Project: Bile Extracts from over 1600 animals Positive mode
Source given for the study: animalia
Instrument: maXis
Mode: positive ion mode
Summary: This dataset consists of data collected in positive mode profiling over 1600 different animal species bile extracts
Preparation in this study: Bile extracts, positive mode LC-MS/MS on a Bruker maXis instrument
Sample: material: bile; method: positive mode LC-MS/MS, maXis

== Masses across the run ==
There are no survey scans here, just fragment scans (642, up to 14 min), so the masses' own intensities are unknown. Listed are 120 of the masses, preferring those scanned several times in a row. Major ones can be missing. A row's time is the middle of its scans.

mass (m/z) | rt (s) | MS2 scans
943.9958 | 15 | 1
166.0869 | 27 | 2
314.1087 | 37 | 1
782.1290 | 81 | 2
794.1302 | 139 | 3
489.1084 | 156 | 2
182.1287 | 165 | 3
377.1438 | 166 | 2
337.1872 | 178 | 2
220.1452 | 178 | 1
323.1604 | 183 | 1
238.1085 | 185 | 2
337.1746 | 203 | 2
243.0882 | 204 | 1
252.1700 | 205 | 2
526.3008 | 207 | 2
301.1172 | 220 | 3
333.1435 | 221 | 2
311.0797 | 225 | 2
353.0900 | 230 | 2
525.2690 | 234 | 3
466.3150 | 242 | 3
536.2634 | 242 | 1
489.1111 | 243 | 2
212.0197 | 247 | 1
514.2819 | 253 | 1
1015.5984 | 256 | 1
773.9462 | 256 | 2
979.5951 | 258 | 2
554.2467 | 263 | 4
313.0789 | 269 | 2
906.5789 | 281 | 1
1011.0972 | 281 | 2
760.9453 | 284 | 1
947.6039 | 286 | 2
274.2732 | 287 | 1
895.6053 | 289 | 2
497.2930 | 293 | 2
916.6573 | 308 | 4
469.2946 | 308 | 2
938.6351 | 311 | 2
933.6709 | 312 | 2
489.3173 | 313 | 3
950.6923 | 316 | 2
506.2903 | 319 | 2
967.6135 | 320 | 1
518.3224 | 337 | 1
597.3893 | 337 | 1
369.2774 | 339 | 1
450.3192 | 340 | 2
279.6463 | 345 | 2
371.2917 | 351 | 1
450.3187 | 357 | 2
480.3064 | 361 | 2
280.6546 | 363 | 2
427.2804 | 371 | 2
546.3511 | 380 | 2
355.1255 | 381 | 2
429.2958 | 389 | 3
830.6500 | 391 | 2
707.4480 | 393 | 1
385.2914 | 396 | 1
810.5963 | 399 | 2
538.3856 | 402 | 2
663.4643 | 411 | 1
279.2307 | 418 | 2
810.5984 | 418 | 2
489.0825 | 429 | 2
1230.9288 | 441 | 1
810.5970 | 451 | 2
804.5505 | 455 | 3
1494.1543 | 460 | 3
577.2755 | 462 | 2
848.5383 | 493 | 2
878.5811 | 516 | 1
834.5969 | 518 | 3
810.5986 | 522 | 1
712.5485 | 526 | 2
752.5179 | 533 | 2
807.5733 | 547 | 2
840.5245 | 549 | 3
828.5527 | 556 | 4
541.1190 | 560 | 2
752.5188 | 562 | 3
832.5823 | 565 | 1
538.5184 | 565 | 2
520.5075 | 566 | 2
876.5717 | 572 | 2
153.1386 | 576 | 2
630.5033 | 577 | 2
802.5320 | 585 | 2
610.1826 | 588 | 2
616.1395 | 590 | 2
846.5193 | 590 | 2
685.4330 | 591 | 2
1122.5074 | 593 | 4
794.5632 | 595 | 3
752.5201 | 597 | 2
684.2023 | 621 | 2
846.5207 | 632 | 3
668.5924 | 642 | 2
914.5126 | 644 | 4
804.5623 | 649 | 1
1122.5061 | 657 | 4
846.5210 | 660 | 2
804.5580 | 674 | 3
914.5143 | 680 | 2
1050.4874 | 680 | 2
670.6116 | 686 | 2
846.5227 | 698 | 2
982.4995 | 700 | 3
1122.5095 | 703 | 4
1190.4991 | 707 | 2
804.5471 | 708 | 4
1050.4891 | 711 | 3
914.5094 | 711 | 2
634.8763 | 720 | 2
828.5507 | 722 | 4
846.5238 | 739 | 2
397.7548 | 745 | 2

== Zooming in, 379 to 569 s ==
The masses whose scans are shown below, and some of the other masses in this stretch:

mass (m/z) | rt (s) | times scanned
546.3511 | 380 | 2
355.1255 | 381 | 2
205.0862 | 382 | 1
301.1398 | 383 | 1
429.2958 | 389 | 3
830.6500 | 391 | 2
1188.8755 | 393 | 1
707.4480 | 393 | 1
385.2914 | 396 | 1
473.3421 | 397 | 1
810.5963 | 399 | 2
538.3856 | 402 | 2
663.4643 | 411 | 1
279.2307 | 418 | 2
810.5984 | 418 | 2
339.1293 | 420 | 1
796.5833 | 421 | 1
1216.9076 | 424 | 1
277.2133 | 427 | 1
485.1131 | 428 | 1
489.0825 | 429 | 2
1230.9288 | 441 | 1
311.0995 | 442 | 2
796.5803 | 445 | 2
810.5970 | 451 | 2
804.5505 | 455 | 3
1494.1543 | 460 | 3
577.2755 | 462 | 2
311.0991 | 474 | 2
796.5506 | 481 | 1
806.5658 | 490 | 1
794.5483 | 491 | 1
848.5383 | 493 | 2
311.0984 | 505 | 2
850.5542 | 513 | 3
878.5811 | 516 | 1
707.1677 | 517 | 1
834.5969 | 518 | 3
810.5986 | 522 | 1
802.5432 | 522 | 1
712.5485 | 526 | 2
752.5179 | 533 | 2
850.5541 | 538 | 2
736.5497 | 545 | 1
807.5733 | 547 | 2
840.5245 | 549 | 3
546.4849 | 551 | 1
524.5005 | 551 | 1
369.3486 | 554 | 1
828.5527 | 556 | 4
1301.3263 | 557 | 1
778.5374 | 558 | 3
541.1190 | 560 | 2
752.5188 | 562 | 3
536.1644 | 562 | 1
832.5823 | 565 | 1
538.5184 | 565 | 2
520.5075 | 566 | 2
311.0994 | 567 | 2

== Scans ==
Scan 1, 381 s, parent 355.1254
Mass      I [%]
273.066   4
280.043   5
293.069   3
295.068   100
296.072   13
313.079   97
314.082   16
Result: Ion C17H18F3N2O3+, likely [M+H]+ of C17H17F3N2O3; structure open. (p = 0.97).
Peak assignments: m/z 295.068 C14H10F3N2O2+ (loss of C3H8O); m/z 313.079 C14H12F3N2O3+ (loss of C3H6)

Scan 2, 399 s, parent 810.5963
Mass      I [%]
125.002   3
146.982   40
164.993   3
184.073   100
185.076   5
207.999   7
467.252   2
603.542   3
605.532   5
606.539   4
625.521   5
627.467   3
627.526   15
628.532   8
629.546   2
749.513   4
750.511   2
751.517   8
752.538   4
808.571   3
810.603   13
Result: Ion C46H85NO8P+, likely [M+H]+ of C46H84NO8P; structure open. (p = 0.93). Likely class: Glycerophospholipids.
Peak assignments: m/z 184.073 C5H15NO4P+; m/z 628.532 C40H70NO4+; m/z 810.603 precursor

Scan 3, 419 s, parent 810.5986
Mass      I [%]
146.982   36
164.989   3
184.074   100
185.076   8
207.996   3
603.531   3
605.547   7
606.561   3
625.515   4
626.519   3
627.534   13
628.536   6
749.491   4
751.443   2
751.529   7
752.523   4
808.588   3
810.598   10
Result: Ion C46H85NO8P+, likely [M+H]+ of C46H84NO8P; structure open. (p = 0.90). Likely class: Glycerophospholipids. A better scan would help confirm this.
Peak assignments: m/z 184.074 C5H15NO4P+; m/z 605.547 C39H73O4+; m/z 627.534 C41H71O4+; m/z 751.529 C43H76O8P+ (loss of C3H9N); m/z 752.523 C42H75NO8P+ (loss of C4H10); m/z 810.598 precursor

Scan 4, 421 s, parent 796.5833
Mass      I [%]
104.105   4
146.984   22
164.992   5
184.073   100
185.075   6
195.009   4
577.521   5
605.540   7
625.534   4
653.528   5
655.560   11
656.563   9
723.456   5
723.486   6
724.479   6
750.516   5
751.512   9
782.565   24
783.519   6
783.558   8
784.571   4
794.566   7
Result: Composition C45H83NO8P+; not identified further. (p = 0.99). Likely class: Glycerophospholipids.
Peak assignments: m/z 146.984 C4H4O4P+; m/z 184.073 C5H15NO4P+; m/z 577.521 C37H69O4+; m/z 653.528 C39H74O5P+; m/z 656.563 C42H74NO4+; m/z 782.565 C44H81NO8P+ (loss of CH2)

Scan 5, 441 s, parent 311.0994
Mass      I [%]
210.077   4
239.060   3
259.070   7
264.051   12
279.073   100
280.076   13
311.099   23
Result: [M+H]+ of C15H13F3N2O2; best candidate, uncertain: COC(=O)c1cccnc1Nc1cccc(C(F)(F)F)c1C. (p = 0.70).
Peak assignments: m/z 259.070 C11H10F3N2O2+ (loss of C4H4); m/z 264.051 C13H7F3N2O+•; m/z 279.073 C14H10F3N2O+ (loss of CH4O); m/z 311.099 precursor
Candidates for C15H13F3N2O2 [M+H]+, with the chance of each: 0.70 COC(=O)c1cccnc1Nc1cccc(C(F)(F)F)c1C; 0.30 none of these

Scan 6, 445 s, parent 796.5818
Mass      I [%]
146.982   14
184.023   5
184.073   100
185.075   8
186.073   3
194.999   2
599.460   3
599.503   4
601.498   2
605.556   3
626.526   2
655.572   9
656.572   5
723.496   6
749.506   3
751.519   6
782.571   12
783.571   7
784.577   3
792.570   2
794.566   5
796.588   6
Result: Ion formula probably C45H83NO8P+.
Peak assignments: m/z 184.023 C7H6NO5+; m/z 184.073 C5H15NO4P+; m/z 656.572 C39H79NO4P+; m/z 723.496 C41H72O8P+ (loss of C4H11N); m/z 782.571 C44H81NO8P+ (loss of CH2); m/z 796.588 precursor

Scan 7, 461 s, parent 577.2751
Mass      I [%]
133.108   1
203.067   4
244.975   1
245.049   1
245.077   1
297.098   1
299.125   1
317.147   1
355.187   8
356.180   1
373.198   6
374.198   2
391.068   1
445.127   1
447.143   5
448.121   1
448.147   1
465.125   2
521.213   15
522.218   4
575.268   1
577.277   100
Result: Ion C32H42NaO8+, likely [M+Na]+ of C32H42O8; structure open. (p = 0.89).
Peak assignments: m/z 203.067 C10H12NaO3+; m/z 245.077 C12H14NaO4+; m/z 297.098 C14H17O7+; m/z 355.187 C20H28NaO4+; m/z 447.143 C24H24NaO7+; m/z 521.213 C28H34NaO8+ (loss of C4H8); m/z 577.277 precursor

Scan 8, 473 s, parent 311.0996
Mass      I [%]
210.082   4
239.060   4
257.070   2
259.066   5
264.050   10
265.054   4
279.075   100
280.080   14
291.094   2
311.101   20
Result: [M+H]+ of C15H13F3N2O2; best candidate, uncertain: COC(=O)c1cccnc1Nc1cccc(C(F)(F)F)c1C. (p = 0.70).
Peak assignments: m/z 259.066 C14H9F2N2O+; m/z 279.075 C14H10F3N2O+ (loss of CH4O); m/z 311.101 precursor
Candidates for C15H13F3N2O2 [M+H]+, with the chance of each: 0.70 COC(=O)c1cccnc1Nc1cccc(C(F)(F)F)c1C; 0.30 none of these

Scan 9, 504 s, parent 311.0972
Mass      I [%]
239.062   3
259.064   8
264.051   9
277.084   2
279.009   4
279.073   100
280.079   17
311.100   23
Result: [M+H]+ of C15H13F3N2O2; best candidate, uncertain: COC(=O)c1cccnc1Nc1cccc(C(F)(F)F)c1C. (p = 0.70).
Peak assignments: m/z 279.073 C14H10F3N2O+ (loss of CH4O); m/z 311.100 precursor
Candidates for C15H13F3N2O2 [M+H]+, with the chance of each: 0.70 COC(=O)c1cccnc1Nc1cccc(C(F)(F)F)c1C; 0.30 none of these

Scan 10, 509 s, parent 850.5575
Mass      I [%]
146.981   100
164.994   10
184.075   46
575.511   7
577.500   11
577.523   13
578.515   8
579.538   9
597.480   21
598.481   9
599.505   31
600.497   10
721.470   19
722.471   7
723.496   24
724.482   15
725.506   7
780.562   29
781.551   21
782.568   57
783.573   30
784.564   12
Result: Ion formula probably C45H82NNaO10P+. This ion alone may not settle the call. (p = 0.60).
Peak assignments: m/z 146.981 C2H5NaO4P+; m/z 783.573 C44H82NO8P+•

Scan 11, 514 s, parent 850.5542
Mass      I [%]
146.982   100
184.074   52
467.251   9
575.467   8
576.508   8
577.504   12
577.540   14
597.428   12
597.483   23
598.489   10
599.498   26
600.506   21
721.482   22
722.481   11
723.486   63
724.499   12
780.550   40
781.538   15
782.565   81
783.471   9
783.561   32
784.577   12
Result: Ion formula probably C45H82NNaO10P+. This ion alone may not settle the call. (p = 0.63).
Peak assignments: m/z 146.982 C2H5NaO4P+

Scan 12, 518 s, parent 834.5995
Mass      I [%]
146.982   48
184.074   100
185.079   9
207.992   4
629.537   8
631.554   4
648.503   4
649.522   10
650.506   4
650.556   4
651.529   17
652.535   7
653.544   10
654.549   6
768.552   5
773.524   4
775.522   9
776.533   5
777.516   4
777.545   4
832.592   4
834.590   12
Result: Ion C48H85NO8P+, likely [M+H]+ of C48H84NO8P; structure open. (p = 0.84). Likely class: Glycerophospholipids.
Peak assignments: m/z 184.074 C5H15NO4P+; m/z 768.552 C43H79NO8P+ (loss of C5H6); m/z 775.522 C45H76O8P+ (loss of C3H9N); m/z 777.545 C45H78O8P+ (loss of C3H7N); m/z 834.590 precursor

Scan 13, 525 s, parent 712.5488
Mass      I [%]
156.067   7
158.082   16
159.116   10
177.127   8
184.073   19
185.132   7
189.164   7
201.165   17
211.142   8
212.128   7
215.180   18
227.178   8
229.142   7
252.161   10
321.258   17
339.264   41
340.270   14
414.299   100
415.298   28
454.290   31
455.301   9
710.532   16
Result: [M+H]+ of C44H73NO6; a weak lead is CCCCCC=CCC=CCCCCCCCC(=O)OC1CCC2(C)C(CCC3C2CC(O)C2(C)C(C(C)CCC(=O)NCC(=O)O)CCC32)C1 or something close to it. (p = 0.55). Likely class: Steroids and steroid derivatives.
Peak assignments: m/z 156.067 C7H10NO3+; m/z 158.082 C7H12NO3+; m/z 159.116 C12H15+; m/z 177.127 C12H17O+; m/z 185.132 C14H17+; m/z 189.164 C14H21+; m/z 201.165 C15H21+; m/z 212.128 C11H18NO3+; m/z 215.180 C16H23+; m/z 227.178 C17H23+; m/z 229.142 C12H21O4+; m/z 252.161 C14H22NO3+; m/z 321.258 C24H33+; m/z 414.299 C26H40NO3+

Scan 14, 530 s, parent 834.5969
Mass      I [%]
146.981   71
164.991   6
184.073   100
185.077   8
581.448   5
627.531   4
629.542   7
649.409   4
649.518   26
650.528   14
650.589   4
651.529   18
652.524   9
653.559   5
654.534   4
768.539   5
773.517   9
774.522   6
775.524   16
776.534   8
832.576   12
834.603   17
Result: Probably PC 40:6, C48H84NO8P, as [M+H]+. A better scan would help confirm this. (p = 0.73).
Peak assignments: m/z 184.073 C5H15NO4P+; m/z 650.589 C44H76NO2+; m/z 653.559 C40H78O4P+; m/z 775.524 C45H76O8P+ (loss of C3H9N); m/z 834.603 precursor

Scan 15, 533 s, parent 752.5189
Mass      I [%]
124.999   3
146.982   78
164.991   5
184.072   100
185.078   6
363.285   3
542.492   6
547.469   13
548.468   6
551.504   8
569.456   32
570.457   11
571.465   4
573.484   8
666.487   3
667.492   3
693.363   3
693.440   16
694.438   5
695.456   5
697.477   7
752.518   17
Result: Ion formula probably C42H75NO8P+. (p = 0.50).
Peak assignments: m/z 184.072 C5H15NO4P+; m/z 542.492 C36H64NO2+; m/z 547.469 C35H63O4+; m/z 548.468 C34H62NO4+; m/z 551.504 C35H67O4+; m/z 573.484 C37H65O4+; m/z 697.477 C39H70O8P+ (loss of C3H5N); m/z 752.518 precursor

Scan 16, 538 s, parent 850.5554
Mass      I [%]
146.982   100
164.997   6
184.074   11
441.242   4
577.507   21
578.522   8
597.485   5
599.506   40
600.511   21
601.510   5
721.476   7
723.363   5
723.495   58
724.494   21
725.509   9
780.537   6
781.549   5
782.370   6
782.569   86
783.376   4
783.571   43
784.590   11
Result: Ion formula probably C45H82NNaO10P+. This ion alone may not settle the call. (p = 0.60).
Peak assignments: m/z 146.982 C2H5NaO4P+; m/z 783.571 C44H82NO8P+•

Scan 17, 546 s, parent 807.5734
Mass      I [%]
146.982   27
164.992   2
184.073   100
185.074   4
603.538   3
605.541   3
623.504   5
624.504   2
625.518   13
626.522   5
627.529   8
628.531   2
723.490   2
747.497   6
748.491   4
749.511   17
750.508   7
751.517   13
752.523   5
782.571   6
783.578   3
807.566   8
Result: A weak lead: PC 38:6, C46H80NO8P, [M+H]+. The selected precursor is its M+1 isotope peak. (p = 0.53)

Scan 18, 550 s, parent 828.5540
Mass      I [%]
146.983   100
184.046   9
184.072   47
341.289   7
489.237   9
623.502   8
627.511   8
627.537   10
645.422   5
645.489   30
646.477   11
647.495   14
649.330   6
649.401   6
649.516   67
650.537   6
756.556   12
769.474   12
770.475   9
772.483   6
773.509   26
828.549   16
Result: A weak lead: PC 40:9, C48H78NO8P, [M+H]+. (p = 0.57).
Peak assignments: m/z 146.983 C4H4O4P+; m/z 184.072 C5H15NO4P+; m/z 489.237 C27H38O6P+; m/z 769.474 C45H70O8P+ (loss of C3H9N); m/z 770.475 C44H69NO8P+ (loss of C4H10); m/z 773.509 C45H74O8P+ (loss of C3H5N); m/z 828.549 precursor

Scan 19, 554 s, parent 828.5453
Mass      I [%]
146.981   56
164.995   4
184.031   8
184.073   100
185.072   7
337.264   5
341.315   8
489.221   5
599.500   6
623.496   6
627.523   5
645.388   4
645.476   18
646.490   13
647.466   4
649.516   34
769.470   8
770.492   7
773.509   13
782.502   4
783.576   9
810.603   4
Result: Composition C46H80NNaO8P+; not identified further. (p = 0.92). Likely class: Glycerophospholipids. A better scan would help confirm this.
Peak assignments: m/z 146.981 C2H5NaO4P+

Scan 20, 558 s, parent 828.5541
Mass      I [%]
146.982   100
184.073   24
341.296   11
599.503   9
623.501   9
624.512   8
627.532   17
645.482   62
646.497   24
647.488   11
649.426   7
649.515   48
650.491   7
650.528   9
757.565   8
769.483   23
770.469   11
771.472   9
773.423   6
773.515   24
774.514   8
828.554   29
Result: Ion formula probably C46H80NNaO8P+. (p = 0.53).
Peak assignments: m/z 146.982 C2H5NaO4P+; m/z 649.426 C37H62O7P+; m/z 770.469 C42H70NNaO8P+ (loss of C4H10); m/z 773.515 C45H74O8P+; m/z 828.554 precursor

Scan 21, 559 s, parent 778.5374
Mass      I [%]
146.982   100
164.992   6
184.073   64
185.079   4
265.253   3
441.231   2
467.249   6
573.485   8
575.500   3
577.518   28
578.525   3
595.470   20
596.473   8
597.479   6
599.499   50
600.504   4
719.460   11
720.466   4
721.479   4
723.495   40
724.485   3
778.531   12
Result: Ion formula probably C42H78NNaO8P+. (p = 0.59). Likely class: Glycerophospholipids.
Peak assignments: m/z 146.982 C2H5NaO4P+; m/z 164.992 C2H7NaO5P+; m/z 719.460 C39H69NaO8P+ (loss of C3H9N); m/z 778.531 precursor

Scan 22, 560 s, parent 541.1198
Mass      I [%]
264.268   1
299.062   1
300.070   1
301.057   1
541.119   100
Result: Likely siloxane background ion. A better scan would help confirm this. (p = 0.89)

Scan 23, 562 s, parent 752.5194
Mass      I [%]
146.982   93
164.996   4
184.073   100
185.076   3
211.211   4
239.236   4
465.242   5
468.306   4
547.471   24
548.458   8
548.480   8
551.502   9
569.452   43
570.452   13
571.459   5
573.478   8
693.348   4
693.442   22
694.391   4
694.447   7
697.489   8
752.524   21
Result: Ion formula probably C42H75NO8P+. (p = 0.50).
Peak assignments: m/z 184.073 C5H15NO4P+; m/z 239.236 C16H31O+; m/z 465.242 C25H38O6P+; m/z 468.306 C22H47NO7P+; m/z 547.471 C35H63O4+; m/z 551.502 C35H67O4+; m/z 752.524 precursor

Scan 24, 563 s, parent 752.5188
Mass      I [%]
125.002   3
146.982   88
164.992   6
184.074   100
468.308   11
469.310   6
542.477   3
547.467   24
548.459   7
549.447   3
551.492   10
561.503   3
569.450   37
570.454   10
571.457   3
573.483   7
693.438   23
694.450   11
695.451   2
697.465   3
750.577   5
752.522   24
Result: Ion formula probably C42H75NO8P+. (p = 0.50).
Peak assignments: m/z 184.074 C5H15NO4P+; m/z 468.308 C22H47NO7P+; m/z 469.310 C26H46O5P+; m/z 752.522 precursor

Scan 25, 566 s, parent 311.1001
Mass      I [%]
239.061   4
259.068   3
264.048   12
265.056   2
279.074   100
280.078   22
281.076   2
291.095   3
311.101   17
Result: [M+H]+ of C15H13F3N2O2; best candidate, uncertain: COC(=O)c1cccnc1Nc1cccc(C(F)(F)F)c1C. (p = 0.70).
Peak assignments: m/z 239.061 C11H9F2N2O2+ (loss of C4H5F); m/z 264.048 C13H7F3N2O+•; m/z 279.074 C14H10F3N2O+ (loss of CH4O); m/z 311.101 precursor
Candidates for C15H13F3N2O2 [M+H]+, with the chance of each: 0.70 COC(=O)c1cccnc1Nc1cccc(C(F)(F)F)c1C; 0.30 none of these

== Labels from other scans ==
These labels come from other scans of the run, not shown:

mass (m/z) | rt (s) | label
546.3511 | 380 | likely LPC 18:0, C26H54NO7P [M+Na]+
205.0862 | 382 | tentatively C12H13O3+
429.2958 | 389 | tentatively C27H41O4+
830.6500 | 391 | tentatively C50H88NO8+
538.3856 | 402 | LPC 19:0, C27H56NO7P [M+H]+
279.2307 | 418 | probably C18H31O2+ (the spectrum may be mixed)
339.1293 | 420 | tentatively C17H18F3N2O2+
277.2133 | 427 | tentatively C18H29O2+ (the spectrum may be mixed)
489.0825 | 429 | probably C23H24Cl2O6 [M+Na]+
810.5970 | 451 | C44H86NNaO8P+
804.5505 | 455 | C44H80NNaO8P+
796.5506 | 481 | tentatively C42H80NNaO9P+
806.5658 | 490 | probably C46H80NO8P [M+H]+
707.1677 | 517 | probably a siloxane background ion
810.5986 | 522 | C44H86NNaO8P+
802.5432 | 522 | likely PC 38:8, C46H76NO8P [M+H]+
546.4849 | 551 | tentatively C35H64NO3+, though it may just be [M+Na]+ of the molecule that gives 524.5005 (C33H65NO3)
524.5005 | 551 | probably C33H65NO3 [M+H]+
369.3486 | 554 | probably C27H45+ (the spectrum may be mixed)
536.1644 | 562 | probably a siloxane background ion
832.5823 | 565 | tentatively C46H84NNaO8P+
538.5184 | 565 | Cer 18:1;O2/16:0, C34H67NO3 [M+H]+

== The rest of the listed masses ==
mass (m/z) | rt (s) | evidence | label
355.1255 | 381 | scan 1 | probably C17H17F3N2O3 [M+H]+
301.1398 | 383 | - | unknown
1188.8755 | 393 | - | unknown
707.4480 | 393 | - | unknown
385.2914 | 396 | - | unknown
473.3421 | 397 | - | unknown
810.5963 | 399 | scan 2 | probably C46H84NO8P [M+H]+
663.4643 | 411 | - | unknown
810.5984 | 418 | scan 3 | probably C46H84NO8P [M+H]+
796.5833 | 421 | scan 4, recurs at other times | C45H83NO8P+ (perhaps background, or a peak's tail)
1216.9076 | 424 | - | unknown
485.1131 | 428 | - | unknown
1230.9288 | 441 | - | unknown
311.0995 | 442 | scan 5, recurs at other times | tentatively COC(=O)c1cccnc1Nc1cccc(C(F)(F)F)c1C, C15H13F3N2O2 [M+H]+ (perhaps background, or a peak's tail)
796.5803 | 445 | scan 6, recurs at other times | tentatively C45H83NO8P+ (perhaps background, or a peak's tail)
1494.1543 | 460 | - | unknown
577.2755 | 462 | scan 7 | probably C32H42O8 [M+Na]+
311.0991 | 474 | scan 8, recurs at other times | tentatively COC(=O)c1cccnc1Nc1cccc(C(F)(F)F)c1C, C15H13F3N2O2 [M+H]+ (perhaps background, or a peak's tail)
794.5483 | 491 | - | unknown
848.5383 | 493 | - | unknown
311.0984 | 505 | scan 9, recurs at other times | tentatively COC(=O)c1cccnc1Nc1cccc(C(F)(F)F)c1C, C15H13F3N2O2 [M+H]+ (perhaps background, or a peak's tail)
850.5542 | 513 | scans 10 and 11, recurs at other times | tentatively C45H82NNaO10P+ (perhaps background, or a peak's tail)
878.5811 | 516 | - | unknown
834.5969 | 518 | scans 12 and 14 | likely PC 40:6, C48H84NO8P [M+H]+
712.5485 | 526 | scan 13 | tentatively CCCCCC=CCC=CCCCCCCCC(=O)OC1CCC2(C)C(CCC3C2CC(O)C2(C)C(C(C)CCC(=O)NCC(=O)O)CCC32)C1 or an isomer, C44H73NO6 [M+H]+
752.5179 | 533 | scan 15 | tentatively C42H75NO8P+
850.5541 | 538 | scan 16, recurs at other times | tentatively C45H82NNaO10P+ (perhaps background, or a peak's tail)
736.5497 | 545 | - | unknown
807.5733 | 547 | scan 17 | perhaps an isotope peak of C46H81NO8P+
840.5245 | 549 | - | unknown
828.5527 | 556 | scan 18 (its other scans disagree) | tentatively PC 40:9, C48H78NO8P [M+H]+
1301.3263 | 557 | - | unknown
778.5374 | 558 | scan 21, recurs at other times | tentatively C42H78NNaO8P+ (perhaps background, or a peak's tail)
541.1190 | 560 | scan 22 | probably a siloxane background ion
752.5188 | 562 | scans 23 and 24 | tentatively C42H75NO8P+
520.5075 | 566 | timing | probably [M+H-H2O]+ of the molecule that gives 538.5184 (Cer 18:1;O2/16:0)
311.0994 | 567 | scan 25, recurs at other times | tentatively COC(=O)c1cccnc1Nc1cccc(C(F)(F)F)c1C, C15H13F3N2O2 [M+H]+ (perhaps background, or a peak's tail)

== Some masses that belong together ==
- At 565 s, 2 masses probably come from one molecule, Cer 18:1;O2/16:0 (C34H67NO3): 538.5184 [M+H]+ and 520.5075 [M+H-H2O]+.